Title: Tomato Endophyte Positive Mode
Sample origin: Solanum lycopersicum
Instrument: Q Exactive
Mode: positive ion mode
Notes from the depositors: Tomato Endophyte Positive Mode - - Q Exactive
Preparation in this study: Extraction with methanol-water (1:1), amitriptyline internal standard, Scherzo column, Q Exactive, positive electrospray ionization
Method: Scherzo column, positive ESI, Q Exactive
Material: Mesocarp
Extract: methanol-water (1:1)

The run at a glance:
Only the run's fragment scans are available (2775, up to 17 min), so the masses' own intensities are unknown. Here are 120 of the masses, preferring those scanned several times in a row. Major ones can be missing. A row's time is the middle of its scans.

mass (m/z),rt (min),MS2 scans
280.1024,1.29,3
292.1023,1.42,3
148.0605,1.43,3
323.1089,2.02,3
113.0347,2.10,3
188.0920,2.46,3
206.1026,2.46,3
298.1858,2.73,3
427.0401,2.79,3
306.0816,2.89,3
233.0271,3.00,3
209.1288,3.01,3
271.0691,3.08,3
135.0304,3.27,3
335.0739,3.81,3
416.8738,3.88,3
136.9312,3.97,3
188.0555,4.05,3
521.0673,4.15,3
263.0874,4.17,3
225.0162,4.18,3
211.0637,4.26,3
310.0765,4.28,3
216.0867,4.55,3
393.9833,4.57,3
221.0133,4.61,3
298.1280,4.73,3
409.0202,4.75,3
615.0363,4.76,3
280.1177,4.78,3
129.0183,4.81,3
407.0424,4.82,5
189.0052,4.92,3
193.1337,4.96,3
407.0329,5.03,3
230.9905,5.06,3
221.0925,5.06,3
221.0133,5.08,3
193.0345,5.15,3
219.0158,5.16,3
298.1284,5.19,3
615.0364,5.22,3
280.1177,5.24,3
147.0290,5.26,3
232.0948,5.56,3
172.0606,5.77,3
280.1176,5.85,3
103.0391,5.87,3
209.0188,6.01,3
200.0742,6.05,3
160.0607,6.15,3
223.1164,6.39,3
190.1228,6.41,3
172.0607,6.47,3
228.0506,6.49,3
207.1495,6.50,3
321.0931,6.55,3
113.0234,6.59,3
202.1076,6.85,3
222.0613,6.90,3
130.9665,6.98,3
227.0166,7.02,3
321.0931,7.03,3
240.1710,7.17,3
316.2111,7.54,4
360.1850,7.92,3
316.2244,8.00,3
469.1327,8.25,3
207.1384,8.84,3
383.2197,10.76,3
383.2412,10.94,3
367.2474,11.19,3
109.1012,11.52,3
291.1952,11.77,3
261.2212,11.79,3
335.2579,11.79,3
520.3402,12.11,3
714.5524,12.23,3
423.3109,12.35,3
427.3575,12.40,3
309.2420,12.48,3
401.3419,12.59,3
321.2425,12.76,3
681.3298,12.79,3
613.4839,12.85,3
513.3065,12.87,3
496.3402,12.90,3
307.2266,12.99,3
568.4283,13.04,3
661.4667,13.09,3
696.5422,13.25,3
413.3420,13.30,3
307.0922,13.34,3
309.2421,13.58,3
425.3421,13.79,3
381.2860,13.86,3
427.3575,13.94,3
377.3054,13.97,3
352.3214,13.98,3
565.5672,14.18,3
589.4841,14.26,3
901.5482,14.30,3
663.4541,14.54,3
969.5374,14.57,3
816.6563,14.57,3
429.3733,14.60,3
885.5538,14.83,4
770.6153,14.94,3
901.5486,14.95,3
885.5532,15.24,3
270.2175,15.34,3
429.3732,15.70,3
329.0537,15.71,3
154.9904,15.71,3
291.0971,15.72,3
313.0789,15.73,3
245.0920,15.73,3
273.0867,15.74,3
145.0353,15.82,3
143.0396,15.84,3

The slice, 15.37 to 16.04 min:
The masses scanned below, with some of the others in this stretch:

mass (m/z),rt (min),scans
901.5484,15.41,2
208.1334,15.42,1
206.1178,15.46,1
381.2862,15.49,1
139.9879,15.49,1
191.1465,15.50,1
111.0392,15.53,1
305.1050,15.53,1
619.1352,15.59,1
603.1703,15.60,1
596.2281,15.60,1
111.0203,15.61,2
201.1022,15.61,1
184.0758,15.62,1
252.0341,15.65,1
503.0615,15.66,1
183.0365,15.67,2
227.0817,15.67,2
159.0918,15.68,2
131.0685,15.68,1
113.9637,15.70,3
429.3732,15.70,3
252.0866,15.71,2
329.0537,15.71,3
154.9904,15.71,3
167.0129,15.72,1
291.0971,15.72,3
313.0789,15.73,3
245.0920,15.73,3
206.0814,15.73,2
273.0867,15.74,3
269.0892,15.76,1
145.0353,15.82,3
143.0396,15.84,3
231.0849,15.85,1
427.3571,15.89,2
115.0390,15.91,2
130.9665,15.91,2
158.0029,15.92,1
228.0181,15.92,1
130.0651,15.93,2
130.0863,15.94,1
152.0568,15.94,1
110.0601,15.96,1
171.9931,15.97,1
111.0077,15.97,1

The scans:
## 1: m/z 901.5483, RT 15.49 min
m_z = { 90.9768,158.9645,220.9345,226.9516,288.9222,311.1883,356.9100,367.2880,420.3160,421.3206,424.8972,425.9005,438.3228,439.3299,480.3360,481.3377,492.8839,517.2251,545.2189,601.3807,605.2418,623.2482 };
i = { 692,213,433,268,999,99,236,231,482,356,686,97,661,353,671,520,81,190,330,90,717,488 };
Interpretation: Tentative composition C55H73N4O7+. Estimated probability 0.58.
Fragment ions:
- m/z 420.3160 C28H40N2O+•
- m/z 421.3206 C28H41N2O+
- m/z 438.3228 C25H44NO5+
- m/z 481.3377 C25H45N4O5+
- m/z 545.2189 C33H29N4O4+
- m/z 605.2418 C35H33N4O6+
- m/z 623.2482 C35H35N4O7+
Structure candidates for C55H72N4O7 [M+H]+, most likely first:
- C=Cc1c(C)c2cc3nc(c4c5[nH]c(cc6nc(cc1[nH]2)C(C=O)=C6CC)c(C)c5C(=O)C4(O)C(=O)OC)C(CCC(=O)OCC=C(C)CCCC(C)CCCC(C)CCCC(C)C)C3C, p=14%
- C=CC1=C(C)C2=NC1=CC1=NC(=C(CC)C1=CO)C=c1[nH]c3c(c1C)C(=O)C(O)(C(=O)OC)C=3C1=NC(=C2)C(C)C1CCC(=O)OCC=C(C)CCCC(C)CCCC(C)CCCC(C)C, p=6%
- none of these, p=80%

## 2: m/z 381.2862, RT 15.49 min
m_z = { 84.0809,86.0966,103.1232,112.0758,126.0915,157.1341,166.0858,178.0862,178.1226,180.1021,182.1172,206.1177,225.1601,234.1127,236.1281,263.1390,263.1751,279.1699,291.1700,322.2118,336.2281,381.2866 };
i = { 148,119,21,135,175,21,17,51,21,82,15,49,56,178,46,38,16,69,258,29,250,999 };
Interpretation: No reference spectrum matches. Candidate ion formulas, none certain: C20H37N4O3+ 0.15. Mass differences fit C2H7N to 336.2281, C3H9N to 322.2118. Fragments with one fitting formula: 157.1341 C8H17N2O+, 126.0915 C7H12NO+, 103.1232 C5H15N2+, 86.0966 C5H12N+, 84.0809 C5H10N+.

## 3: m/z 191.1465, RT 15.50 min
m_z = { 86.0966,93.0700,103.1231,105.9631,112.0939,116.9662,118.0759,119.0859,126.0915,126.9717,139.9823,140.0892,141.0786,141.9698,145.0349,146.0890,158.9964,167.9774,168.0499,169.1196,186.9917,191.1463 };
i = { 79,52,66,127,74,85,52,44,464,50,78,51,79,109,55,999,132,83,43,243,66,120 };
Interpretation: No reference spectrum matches. No confident formula. Mass differences fit C2H7N to 146.0890.

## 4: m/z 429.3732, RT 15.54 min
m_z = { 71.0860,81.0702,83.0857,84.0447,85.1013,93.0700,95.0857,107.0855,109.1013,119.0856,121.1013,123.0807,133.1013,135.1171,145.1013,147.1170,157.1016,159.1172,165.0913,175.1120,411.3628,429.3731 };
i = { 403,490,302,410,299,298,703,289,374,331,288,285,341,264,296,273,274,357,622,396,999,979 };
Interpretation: Tentatively CCC(CCC(C)C1CCC2C3C(=O)C=C4CC(O)CCC4(C)C3CCC12C)C(C)C or a related isomer (C29H48O2, [M+H]+). Estimated probability 0.50. Likely class: Steroids and steroid derivatives.
Fragment ions:
- m/z 71.0860 C5H11+
- m/z 81.0702 C6H9+
- m/z 83.0857 C6H11+
- m/z 85.1013 C6H13+
- m/z 93.0700 C7H9+
- m/z 95.0857 C7H11+
- m/z 107.0855 C8H11+
- m/z 109.1013 C8H13+
- m/z 119.0856 C9H11+
- m/z 121.1013 C9H13+
- m/z 123.0807 C8H11O+
- m/z 133.1013 C10H13+
- m/z 135.1171 C10H15+
- m/z 145.1013 C11H13+
- m/z 147.1170 C11H15+
- m/z 157.1016 C12H13+
- m/z 159.1172 C12H15+
- m/z 165.0913 C10H13O2+
- m/z 175.1120 C12H15O+
- m/z 411.3628 C29H47O+ (loss of H2O)
- m/z 429.3731 C29H49O2+ precursor
Structure candidates for C29H48O2 [M+H]+, most likely first:
- CCC(CCC(C)C1CCC2C3C(=O)C=C4CC(O)CCC4(C)C3CCC12C)C(C)C, p=21%
- Stigmastane-3,6-dione, CCC(CCC(C)C1CCC2C3CC(=O)C4CC(=O)CCC4(C)C3CCC12C)C(C)C, p=5%
- CCC(CCC(C)C1CCC2C3C(C=O)=C4CC(O)CCC4(C)C3CCC12C)C(C)C, p=5%
- CCC(CCC(C)C1CCC2C3C(=O)C(=O)C4CCCCC4(C)C3CCC12C)C(C)C, p=4%
- CC(C)C(CCO)CCC(C)C1CCC2C3C(=O)C=C4CCCCC4(C)C3CCC12C, p=3%
- none of these, p=62%

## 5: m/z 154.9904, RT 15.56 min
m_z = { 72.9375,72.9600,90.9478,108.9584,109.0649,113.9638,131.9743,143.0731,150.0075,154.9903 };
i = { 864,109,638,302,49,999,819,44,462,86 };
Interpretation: Reads as inorganic or metal-containing ion. Estimated probability 0.80.

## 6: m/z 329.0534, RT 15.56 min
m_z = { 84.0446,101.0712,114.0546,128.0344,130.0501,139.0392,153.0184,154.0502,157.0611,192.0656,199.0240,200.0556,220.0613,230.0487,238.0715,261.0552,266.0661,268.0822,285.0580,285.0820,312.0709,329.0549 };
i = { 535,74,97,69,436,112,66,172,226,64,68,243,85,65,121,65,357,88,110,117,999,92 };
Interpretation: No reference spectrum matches. No confident formula. Fragments with one fitting formula: 157.0611 C6H9N2O3+, 154.0502 C7H8NO3+, 139.0392 C7H7O3+, 130.0501 C5H8NO3+, 128.0344 C5H6NO3+, 114.0546 C5H8NO2+, 101.0712 C4H9N2O+, 84.0446 C4H6NO+.

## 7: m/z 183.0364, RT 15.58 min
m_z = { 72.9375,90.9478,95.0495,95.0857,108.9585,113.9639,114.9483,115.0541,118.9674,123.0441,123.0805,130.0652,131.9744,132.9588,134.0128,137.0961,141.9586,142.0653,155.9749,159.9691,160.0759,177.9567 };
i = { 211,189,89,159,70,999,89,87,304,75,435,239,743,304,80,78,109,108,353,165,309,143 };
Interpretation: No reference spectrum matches. No confident formula.

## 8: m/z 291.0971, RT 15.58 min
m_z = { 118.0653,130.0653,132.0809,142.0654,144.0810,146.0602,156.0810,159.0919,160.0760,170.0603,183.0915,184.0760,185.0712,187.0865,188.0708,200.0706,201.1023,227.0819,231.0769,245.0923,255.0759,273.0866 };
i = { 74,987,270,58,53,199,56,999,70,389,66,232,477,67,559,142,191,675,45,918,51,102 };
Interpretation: [M+H]+ of C14H14N2O5; best candidate, uncertain: Malonyltryptophan, O=C(O)CC(=O)NC(Cc1c[nH]c2ccccc12)C(=O)O. Estimated probability 0.52. Likely class: Carboxylic acids and derivatives.
Fragment ions:
- m/z 118.0653 C8H8N+
- m/z 130.0653 C9H8N+
- m/z 132.0809 C9H10N+
- m/z 142.0654 C10H8N+
- m/z 144.0810 C10H10N+
- m/z 146.0602 C9H8NO+
- m/z 156.0810 C11H10N+
- m/z 159.0919 C10H11N2+
- m/z 160.0760 C10H10NO+
- m/z 170.0603 C11H8NO+
- m/z 183.0915 C12H11N2+
- m/z 184.0760 C12H10NO+
- m/z 185.0712 C11H9N2O+
- m/z 187.0865 C11H11N2O+
- m/z 188.0708 C11H10NO2+
- m/z 200.0706 C12H10NO2+ (loss of C2H5NO3)
- m/z 201.1023 C12H13N2O+ (loss of C2H2O4)
- m/z 227.0819 C13H11N2O2+ (loss of CH2O2 + H2O)
- m/z 231.0769 C12H11N2O3+ (loss of C2H4O2)
- m/z 245.0923 C13H13N2O3+ (loss of CH2O2)
- m/z 255.0759 C14H11N2O3+ (loss of 2 H2O)
- m/z 273.0866 C14H13N2O4+ (loss of H2O)
Structure candidates for C14H14N2O5 [M+H]+, most likely first:
- Malonyltryptophan, O=C(O)CC(=O)NC(Cc1c[nH]c2ccccc12)C(=O)O, p=52%
- none of these, p=48%

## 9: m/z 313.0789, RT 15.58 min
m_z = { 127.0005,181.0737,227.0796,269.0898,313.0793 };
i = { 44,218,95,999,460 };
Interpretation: Appears at about the same time as scan 8, and the two masses fit one molecule, C14H14N2O5, as [M+H]+ there and [M+Na]+ here. Likely Malonyltryptophan, O=C(O)CC(=O)NC(Cc1c[nH]c2ccccc12)C(=O)O or a close isomer (C14H14N2O5, [M+Na]+). Estimated probability 0.79.
Fragment ions:
- m/z 127.0005 C3H4NaO4+
- m/z 181.0737 C10H10N2Na+
- m/z 227.0796 C11H12N2NaO2+ (loss of C3H2O3)
- m/z 269.0898 C13H14N2NaO3+ (loss of CO2)
- m/z 313.0793 C14H14N2NaO5+ precursor
Structure candidates for C14H14N2O5 [M+Na]+, most likely first:
- Malonyltryptophan, O=C(O)CC(=O)NC(Cc1c[nH]c2ccccc12)C(=O)O, p=47%
- none of these, p=53%

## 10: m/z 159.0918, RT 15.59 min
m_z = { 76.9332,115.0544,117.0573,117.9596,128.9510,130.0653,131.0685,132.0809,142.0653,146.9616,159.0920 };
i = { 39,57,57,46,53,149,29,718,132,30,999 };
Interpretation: Ion C10H11N2+, likely [M+H]+ of C10H10N2; structure open. Estimated probability 0.80.
Fragment ions:
- m/z 115.0544 C9H7+ (loss of CH4N2)
- m/z 130.0653 C9H8N+ (loss of CH3N)
- m/z 132.0809 C9H10N+ (loss of HCN)
- m/z 142.0653 C10H8N+ (loss of NH3)
- m/z 159.0920 C10H11N2+ precursor

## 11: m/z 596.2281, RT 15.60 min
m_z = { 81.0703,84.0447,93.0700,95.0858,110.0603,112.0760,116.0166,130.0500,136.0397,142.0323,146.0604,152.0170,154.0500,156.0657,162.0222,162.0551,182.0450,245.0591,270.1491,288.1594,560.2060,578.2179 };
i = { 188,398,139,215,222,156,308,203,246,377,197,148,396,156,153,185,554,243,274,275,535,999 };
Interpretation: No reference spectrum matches. Candidate ion formulas, none certain: C27H38N3O10S+ 0.26. Mass differences fit H2O to 578.2179, 2 H2O to 560.2060. Fragments with one fitting formula: 156.0657 C7H10NO3+, 130.0500 C5H8NO3+, 112.0760 C6H10NO+, 110.0603 C6H8NO+, 95.0858 C7H11+, 93.0700 C7H9+, 84.0447 C4H6NO+, 81.0703 C6H9+.

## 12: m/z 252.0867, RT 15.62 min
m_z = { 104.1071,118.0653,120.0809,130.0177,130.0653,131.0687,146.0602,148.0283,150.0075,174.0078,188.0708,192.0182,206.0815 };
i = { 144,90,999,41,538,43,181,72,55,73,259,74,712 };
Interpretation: [M+H]+ of C12H13NO5, probably n-carboxyacetyl-d-phenylalanine, O=C(O)CC(=O)NC(Cc1ccccc1)C(=O)O. Estimated probability 0.72. Likely class: Carboxylic acids and derivatives.
Fragment ions:
- m/z 118.0653 C8H8N+
- m/z 120.0809 C8H10N+ phenylalanine immonium
- m/z 130.0653 C9H8N+
- m/z 146.0602 C9H8NO+
- m/z 188.0708 C11H10NO2+ (loss of CH2O2 + H2O)
- m/z 206.0815 C11H12NO3+ (loss of CH2O2)
Structure candidates for C12H13NO5 [M+H]+, most likely first:
- n-carboxyacetyl-d-phenylalanine, O=C(O)CC(=O)NC(Cc1ccccc1)C(=O)O, p=72%
- none of these, p=28%

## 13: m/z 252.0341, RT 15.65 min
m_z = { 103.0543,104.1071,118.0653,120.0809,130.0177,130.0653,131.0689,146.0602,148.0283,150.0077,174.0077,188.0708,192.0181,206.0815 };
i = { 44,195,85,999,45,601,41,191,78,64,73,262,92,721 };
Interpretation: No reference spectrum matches. No confident formula. Fragments with one fitting formula: 130.0653 C9H8N+, 118.0653 C8H8N+.

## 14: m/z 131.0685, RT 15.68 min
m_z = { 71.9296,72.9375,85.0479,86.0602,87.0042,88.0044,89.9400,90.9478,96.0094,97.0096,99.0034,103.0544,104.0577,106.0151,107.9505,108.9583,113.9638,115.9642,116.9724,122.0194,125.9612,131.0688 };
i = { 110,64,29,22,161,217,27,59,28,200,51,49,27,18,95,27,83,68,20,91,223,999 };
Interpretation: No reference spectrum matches. No confident formula. Mass differences fit HCN to 104.0577. Fragments with one fitting formula: 86.0602 C4H8NO+.

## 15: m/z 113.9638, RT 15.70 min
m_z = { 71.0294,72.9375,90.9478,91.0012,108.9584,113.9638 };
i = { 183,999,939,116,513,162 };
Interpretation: Reads as iron adduct ion (FeC2H4NO+). Estimated probability 0.97.

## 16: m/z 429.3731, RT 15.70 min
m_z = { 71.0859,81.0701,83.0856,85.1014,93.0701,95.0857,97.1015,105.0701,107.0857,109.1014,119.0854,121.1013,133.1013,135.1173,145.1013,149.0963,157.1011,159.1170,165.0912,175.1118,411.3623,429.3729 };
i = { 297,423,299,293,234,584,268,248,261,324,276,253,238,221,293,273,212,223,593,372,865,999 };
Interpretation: Tentatively CCC(CCC(C)C1CCC2C3C(=O)C=C4CC(O)CCC4(C)C3CCC12C)C(C)C or a related isomer (C29H48O2, [M+H]+). Estimated probability 0.51. Likely class: Steroids and steroid derivatives.
Fragment ions:
- m/z 71.0859 C5H11+
- m/z 81.0701 C6H9+
- m/z 83.0856 C6H11+
- m/z 85.1014 C6H13+
- m/z 93.0701 C7H9+
- m/z 95.0857 C7H11+
- m/z 97.1015 C7H13+
- m/z 105.0701 C8H9+
- m/z 107.0857 C8H11+
- m/z 109.1014 C8H13+
- m/z 119.0854 C9H11+
- m/z 121.1013 C9H13+
- m/z 133.1013 C10H13+
- m/z 135.1173 C10H15+
- m/z 145.1013 C11H13+
- m/z 149.0963 C10H13O+
- m/z 157.1011 C12H13+
- m/z 159.1170 C12H15+
- m/z 165.0912 C10H13O2+
- m/z 175.1118 C12H15O+
- m/z 411.3623 C29H47O+ (loss of H2O)
- m/z 429.3729 C29H49O2+ precursor
Structure candidates for C29H48O2 [M+H]+, most likely first:
- CCC(CCC(C)C1CCC2C3C(=O)C=C4CC(O)CCC4(C)C3CCC12C)C(C)C, p=21%
- Stigmastane-3,6-dione, CCC(CCC(C)C1CCC2C3CC(=O)C4CC(=O)CCC4(C)C3CCC12C)C(C)C, p=5%
- CCC(CCC(C)C1CCC2C3C(C=O)=C4CC(O)CCC4(C)C3CCC12C)C(C)C, p=5%
- CCC(CCC(C)C1CCC2C3C(=O)C(=O)C4CCCCC4(C)C3CCC12C)C(C)C, p=4%
- CC(C)C(CCO)CCC(C)C1CCC2C3C(=O)C=C4CCCCC4(C)C3CCC12C, p=3%
- none of these, p=62%

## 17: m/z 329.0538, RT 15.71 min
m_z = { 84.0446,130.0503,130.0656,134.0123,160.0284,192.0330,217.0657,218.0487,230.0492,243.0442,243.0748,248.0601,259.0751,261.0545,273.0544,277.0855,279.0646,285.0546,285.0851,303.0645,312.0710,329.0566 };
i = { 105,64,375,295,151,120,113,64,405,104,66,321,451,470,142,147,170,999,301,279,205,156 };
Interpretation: Elutes with scan 9, and together they fit one molecule, C14H14N2O5, as [M+Na]+ there and [M+K]+ here. That would make the ion C14H14KN2O5+.

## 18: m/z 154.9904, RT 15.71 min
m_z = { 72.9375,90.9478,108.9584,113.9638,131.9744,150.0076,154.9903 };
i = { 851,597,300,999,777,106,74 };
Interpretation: Reads as inorganic or metal-containing ion. Estimated probability 0.80.

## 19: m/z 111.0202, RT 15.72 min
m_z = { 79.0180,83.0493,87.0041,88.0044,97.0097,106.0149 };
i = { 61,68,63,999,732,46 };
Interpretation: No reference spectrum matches. No confident formula.

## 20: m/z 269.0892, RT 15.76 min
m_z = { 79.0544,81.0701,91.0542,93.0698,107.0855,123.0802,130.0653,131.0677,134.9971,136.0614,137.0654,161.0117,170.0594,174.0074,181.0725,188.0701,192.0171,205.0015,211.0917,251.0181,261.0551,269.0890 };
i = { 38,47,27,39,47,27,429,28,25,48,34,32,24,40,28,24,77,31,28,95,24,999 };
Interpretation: Tentative composition C13H14N2NaO3+. Possibly formed in the source. Estimated probability 0.77.
Fragment ions:
- m/z 79.0544 C6H7+
- m/z 81.0701 C6H9+
- m/z 91.0542 C7H7+
- m/z 93.0698 C7H9+
- m/z 107.0855 C8H11+
- m/z 123.0802 C8H11O+
- m/z 130.0653 C9H8N+
- m/z 170.0594 C11H8NO+ (loss of C2H6NNaO2)
- m/z 188.0701 C11H10NO2+ (loss of C2H4NNaO)
- m/z 269.0890 C13H14N2NaO3+ precursor

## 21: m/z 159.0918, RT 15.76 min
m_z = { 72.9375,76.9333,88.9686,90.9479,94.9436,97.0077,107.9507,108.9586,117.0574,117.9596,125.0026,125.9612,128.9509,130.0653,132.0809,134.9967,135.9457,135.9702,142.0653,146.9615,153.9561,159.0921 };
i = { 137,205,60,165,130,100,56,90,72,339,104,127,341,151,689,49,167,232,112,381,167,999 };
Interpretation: Composition C10H11N2+; not identified further. Much of the strong signal is not assigned to this ion.

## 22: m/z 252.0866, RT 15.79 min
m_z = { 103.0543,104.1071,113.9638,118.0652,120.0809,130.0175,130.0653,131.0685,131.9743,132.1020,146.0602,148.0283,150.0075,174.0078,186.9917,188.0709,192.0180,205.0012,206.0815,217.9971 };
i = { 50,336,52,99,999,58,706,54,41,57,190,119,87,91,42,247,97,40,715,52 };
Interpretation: [M+H]+ of C12H13NO5; best candidate, uncertain: n-carboxyacetyl-d-phenylalanine, O=C(O)CC(=O)NC(Cc1ccccc1)C(=O)O. Estimated probability 0.69. Likely class: Carboxylic acids and derivatives.
Fragment ions:
- m/z 103.0543 C8H7+
- m/z 118.0652 C8H8N+
- m/z 120.0809 C8H10N+
- m/z 130.0653 C9H8N+
- m/z 146.0602 C9H8NO+
- m/z 188.0709 C11H10NO2+ (loss of CH2O2 + H2O)
- m/z 206.0815 C11H12NO3+ (loss of CH2O2)
Structure candidates for C12H13NO5 [M+H]+, most likely first:
- n-carboxyacetyl-d-phenylalanine, O=C(O)CC(=O)NC(Cc1ccccc1)C(=O)O, p=69%
- none of these, p=31%

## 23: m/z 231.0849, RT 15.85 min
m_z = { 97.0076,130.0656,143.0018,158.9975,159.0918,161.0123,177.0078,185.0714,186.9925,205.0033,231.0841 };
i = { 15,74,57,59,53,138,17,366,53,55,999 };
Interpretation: Reads as inorganic or metal-containing ion. A better scan would help confirm this. Estimated probability 0.52.

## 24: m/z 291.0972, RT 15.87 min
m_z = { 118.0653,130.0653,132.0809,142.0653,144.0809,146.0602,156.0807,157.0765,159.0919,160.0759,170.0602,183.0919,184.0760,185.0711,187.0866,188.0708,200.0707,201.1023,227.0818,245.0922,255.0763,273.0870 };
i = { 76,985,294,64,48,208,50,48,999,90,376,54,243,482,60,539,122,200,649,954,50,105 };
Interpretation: This mass peaks at the same time as that of scan 9, and together they fit one molecule, C14H14N2O5, as [M+Na]+ there and [M+H]+ here. [M+H]+ of C14H14N2O5; best candidate, uncertain: Malonyltryptophan, O=C(O)CC(=O)NC(Cc1c[nH]c2ccccc12)C(=O)O. Estimated probability 0.52. Likely class: Carboxylic acids and derivatives.
Fragment ions:
- m/z 118.0653 C8H8N+
- m/z 130.0653 C9H8N+
- m/z 132.0809 C9H10N+
- m/z 142.0653 C10H8N+
- m/z 144.0809 C10H10N+
- m/z 146.0602 C9H8NO+
- m/z 156.0807 C11H10N+
- m/z 157.0765 C10H9N2+
- m/z 159.0919 C10H11N2+
- m/z 160.0759 C10H10NO+
- m/z 170.0602 C11H8NO+
- m/z 183.0919 C12H11N2+
- m/z 184.0760 C12H10NO+
- m/z 185.0711 C11H9N2O+
- m/z 187.0866 C11H11N2O+
- m/z 188.0708 C11H10NO2+
- m/z 200.0707 C12H10NO2+ (loss of C2H5NO3)
- m/z 201.1023 C12H13N2O+ (loss of C2H2O4)
- m/z 227.0818 C13H11N2O2+ (loss of CH2O2 + H2O)
- m/z 245.0922 C13H13N2O3+ (loss of CH2O2)
- m/z 255.0763 C14H11N2O3+ (loss of 2 H2O)
- m/z 273.0870 C14H13N2O4+ (loss of H2O)
Structure candidates for C14H14N2O5 [M+H]+, most likely first:
- Malonyltryptophan, O=C(O)CC(=O)NC(Cc1c[nH]c2ccccc12)C(=O)O, p=52%
- none of these, p=48%

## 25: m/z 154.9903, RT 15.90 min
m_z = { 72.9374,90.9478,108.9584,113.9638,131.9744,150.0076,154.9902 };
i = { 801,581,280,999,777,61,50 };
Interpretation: Reads as inorganic or metal-containing ion. Estimated probability 0.80.

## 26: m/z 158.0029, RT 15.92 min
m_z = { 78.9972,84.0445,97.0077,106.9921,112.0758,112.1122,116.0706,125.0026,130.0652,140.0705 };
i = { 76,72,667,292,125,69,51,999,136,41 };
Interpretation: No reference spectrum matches. No confident formula.

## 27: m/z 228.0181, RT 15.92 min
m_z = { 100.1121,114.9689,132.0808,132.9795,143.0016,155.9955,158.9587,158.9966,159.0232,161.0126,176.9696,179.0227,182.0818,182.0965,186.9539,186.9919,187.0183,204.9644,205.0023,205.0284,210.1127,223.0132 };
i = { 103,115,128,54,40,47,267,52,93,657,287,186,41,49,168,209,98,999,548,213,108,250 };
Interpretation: Reads as calcium adduct ion (CaC7H10NO5+). Estimated probability 0.65.

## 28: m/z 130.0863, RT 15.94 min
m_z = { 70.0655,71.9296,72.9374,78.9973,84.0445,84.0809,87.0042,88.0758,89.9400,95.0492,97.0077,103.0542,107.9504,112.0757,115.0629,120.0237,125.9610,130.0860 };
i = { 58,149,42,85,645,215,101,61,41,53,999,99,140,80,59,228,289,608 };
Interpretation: Ion C6H12NO2+, likely [M+H]+ of C6H11NO2; structure open.

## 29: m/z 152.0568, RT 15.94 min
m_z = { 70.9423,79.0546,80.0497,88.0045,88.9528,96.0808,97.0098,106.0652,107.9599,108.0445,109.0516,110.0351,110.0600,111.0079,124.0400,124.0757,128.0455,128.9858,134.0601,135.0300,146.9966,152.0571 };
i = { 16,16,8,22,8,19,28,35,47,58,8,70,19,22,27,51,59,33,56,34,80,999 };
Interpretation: Composition C5H6N5O+; not identified further.

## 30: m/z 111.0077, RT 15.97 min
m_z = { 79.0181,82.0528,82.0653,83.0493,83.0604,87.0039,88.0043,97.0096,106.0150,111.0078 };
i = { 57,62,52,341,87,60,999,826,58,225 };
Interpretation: Composition C5H3O3+; not identified further. Possibly formed in the source. Much of the strong signal is not assigned to this ion.

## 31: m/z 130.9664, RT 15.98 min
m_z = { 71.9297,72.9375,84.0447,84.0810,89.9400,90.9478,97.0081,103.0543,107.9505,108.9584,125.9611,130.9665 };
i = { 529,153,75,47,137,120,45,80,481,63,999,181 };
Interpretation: Reads as inorganic or metal-containing ion. Estimated probability 0.80.

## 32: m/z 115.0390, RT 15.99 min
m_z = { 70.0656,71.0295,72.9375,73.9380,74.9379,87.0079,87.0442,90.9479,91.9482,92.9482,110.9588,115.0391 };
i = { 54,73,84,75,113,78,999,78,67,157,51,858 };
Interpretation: Ion C5H7O3+, likely [M+H]+ of C5H6O3; structure open. Estimated probability 0.83.
Fragment ions:
- m/z 87.0079 C3H3O3+ (loss of C2H4)
- m/z 87.0442 C4H7O2+ (loss of CO)
- m/z 115.0391 C5H7O3+ precursor
Structure candidates for C5H6O3 [M+H]+, most likely first:
- 4-hydroxy-2,3-dihydropyran-6-one, O=C1C=C(O)CCO1, p=11%
- 2,3-dihydro-1,4-dioxepin-5-one, O=C1C=COCCO1, p=6%
- CC1=C(O)C(=O)CO1, p=5%
- none of these, p=78%

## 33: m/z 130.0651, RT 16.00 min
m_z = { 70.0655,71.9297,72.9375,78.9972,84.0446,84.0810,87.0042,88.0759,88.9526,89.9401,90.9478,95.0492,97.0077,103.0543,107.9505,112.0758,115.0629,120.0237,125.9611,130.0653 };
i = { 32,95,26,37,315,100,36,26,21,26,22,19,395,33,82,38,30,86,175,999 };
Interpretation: Tentative composition C9H8N+. A better scan would help confirm this.

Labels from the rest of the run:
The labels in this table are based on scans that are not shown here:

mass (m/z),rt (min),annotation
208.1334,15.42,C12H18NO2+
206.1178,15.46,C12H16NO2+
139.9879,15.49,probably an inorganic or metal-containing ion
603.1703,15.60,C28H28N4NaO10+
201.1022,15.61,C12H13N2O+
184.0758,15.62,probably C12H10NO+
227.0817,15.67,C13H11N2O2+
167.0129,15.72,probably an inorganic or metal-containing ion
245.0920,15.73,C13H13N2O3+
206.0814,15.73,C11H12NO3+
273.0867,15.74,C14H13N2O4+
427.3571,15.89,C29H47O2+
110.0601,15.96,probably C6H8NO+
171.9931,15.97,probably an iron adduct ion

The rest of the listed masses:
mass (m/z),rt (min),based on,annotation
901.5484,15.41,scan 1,tentatively C55H73N4O7+
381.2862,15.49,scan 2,unknown
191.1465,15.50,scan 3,unknown
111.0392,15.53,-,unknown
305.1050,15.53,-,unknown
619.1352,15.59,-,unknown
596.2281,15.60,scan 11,unknown
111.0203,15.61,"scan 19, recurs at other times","unknown (perhaps background, or a peak's tail)"
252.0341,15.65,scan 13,unknown
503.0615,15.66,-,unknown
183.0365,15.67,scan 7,unknown
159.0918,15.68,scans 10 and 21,probably C10H10N2 [M+H]+
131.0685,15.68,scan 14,unknown
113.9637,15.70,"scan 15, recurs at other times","probably an iron adduct ion (perhaps background, or a peak's tail)"
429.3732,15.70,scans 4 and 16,"tentatively CCC(CCC(C)C1CCC2C3C(=O)C=C4CC(O)CCC4(C)C3CCC12C)C(C)C or an isomer, C29H48O2 [M+H]+"
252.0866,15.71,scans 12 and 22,"likely n-carboxyacetyl-d-phenylalanine, C12H13NO5 [M+H]+"
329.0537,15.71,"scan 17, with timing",probably [M+K]+ of the molecule that gives 313.0789 (likely Malonyltryptophan or an isomer)
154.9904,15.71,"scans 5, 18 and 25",probably an inorganic or metal-containing ion
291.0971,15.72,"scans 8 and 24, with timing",probably [M+H]+ of the molecule that gives 313.0789 (likely Malonyltryptophan or an isomer)
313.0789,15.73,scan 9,"likely Malonyltryptophan or an isomer, C14H14N2O5 [M+Na]+"
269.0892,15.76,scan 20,tentatively C13H14N2NaO3+
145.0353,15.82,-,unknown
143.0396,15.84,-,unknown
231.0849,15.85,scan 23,probably an inorganic or metal-containing ion
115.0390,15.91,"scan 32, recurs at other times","probably C5H6O3 [M+H]+ (perhaps background, or a peak's tail)"
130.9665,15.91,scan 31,probably an inorganic or metal-containing ion
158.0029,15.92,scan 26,unknown
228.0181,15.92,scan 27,probably a calcium adduct ion
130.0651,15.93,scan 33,tentatively C9H8N+
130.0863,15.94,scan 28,probably C6H11NO2 [M+H]+
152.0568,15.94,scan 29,probably C5H6N5O+
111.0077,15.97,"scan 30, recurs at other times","probably C5H3O3+ (the spectrum may be mixed) (perhaps background, or a peak's tail)"

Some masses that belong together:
- At 15.73 min, 3 masses probably come from one molecule, likely Malonyltryptophan or an isomer (C14H14N2O5): 313.0789 [M+Na]+, 291.0971 [M+H]+ and 329.0537 [M+K]+.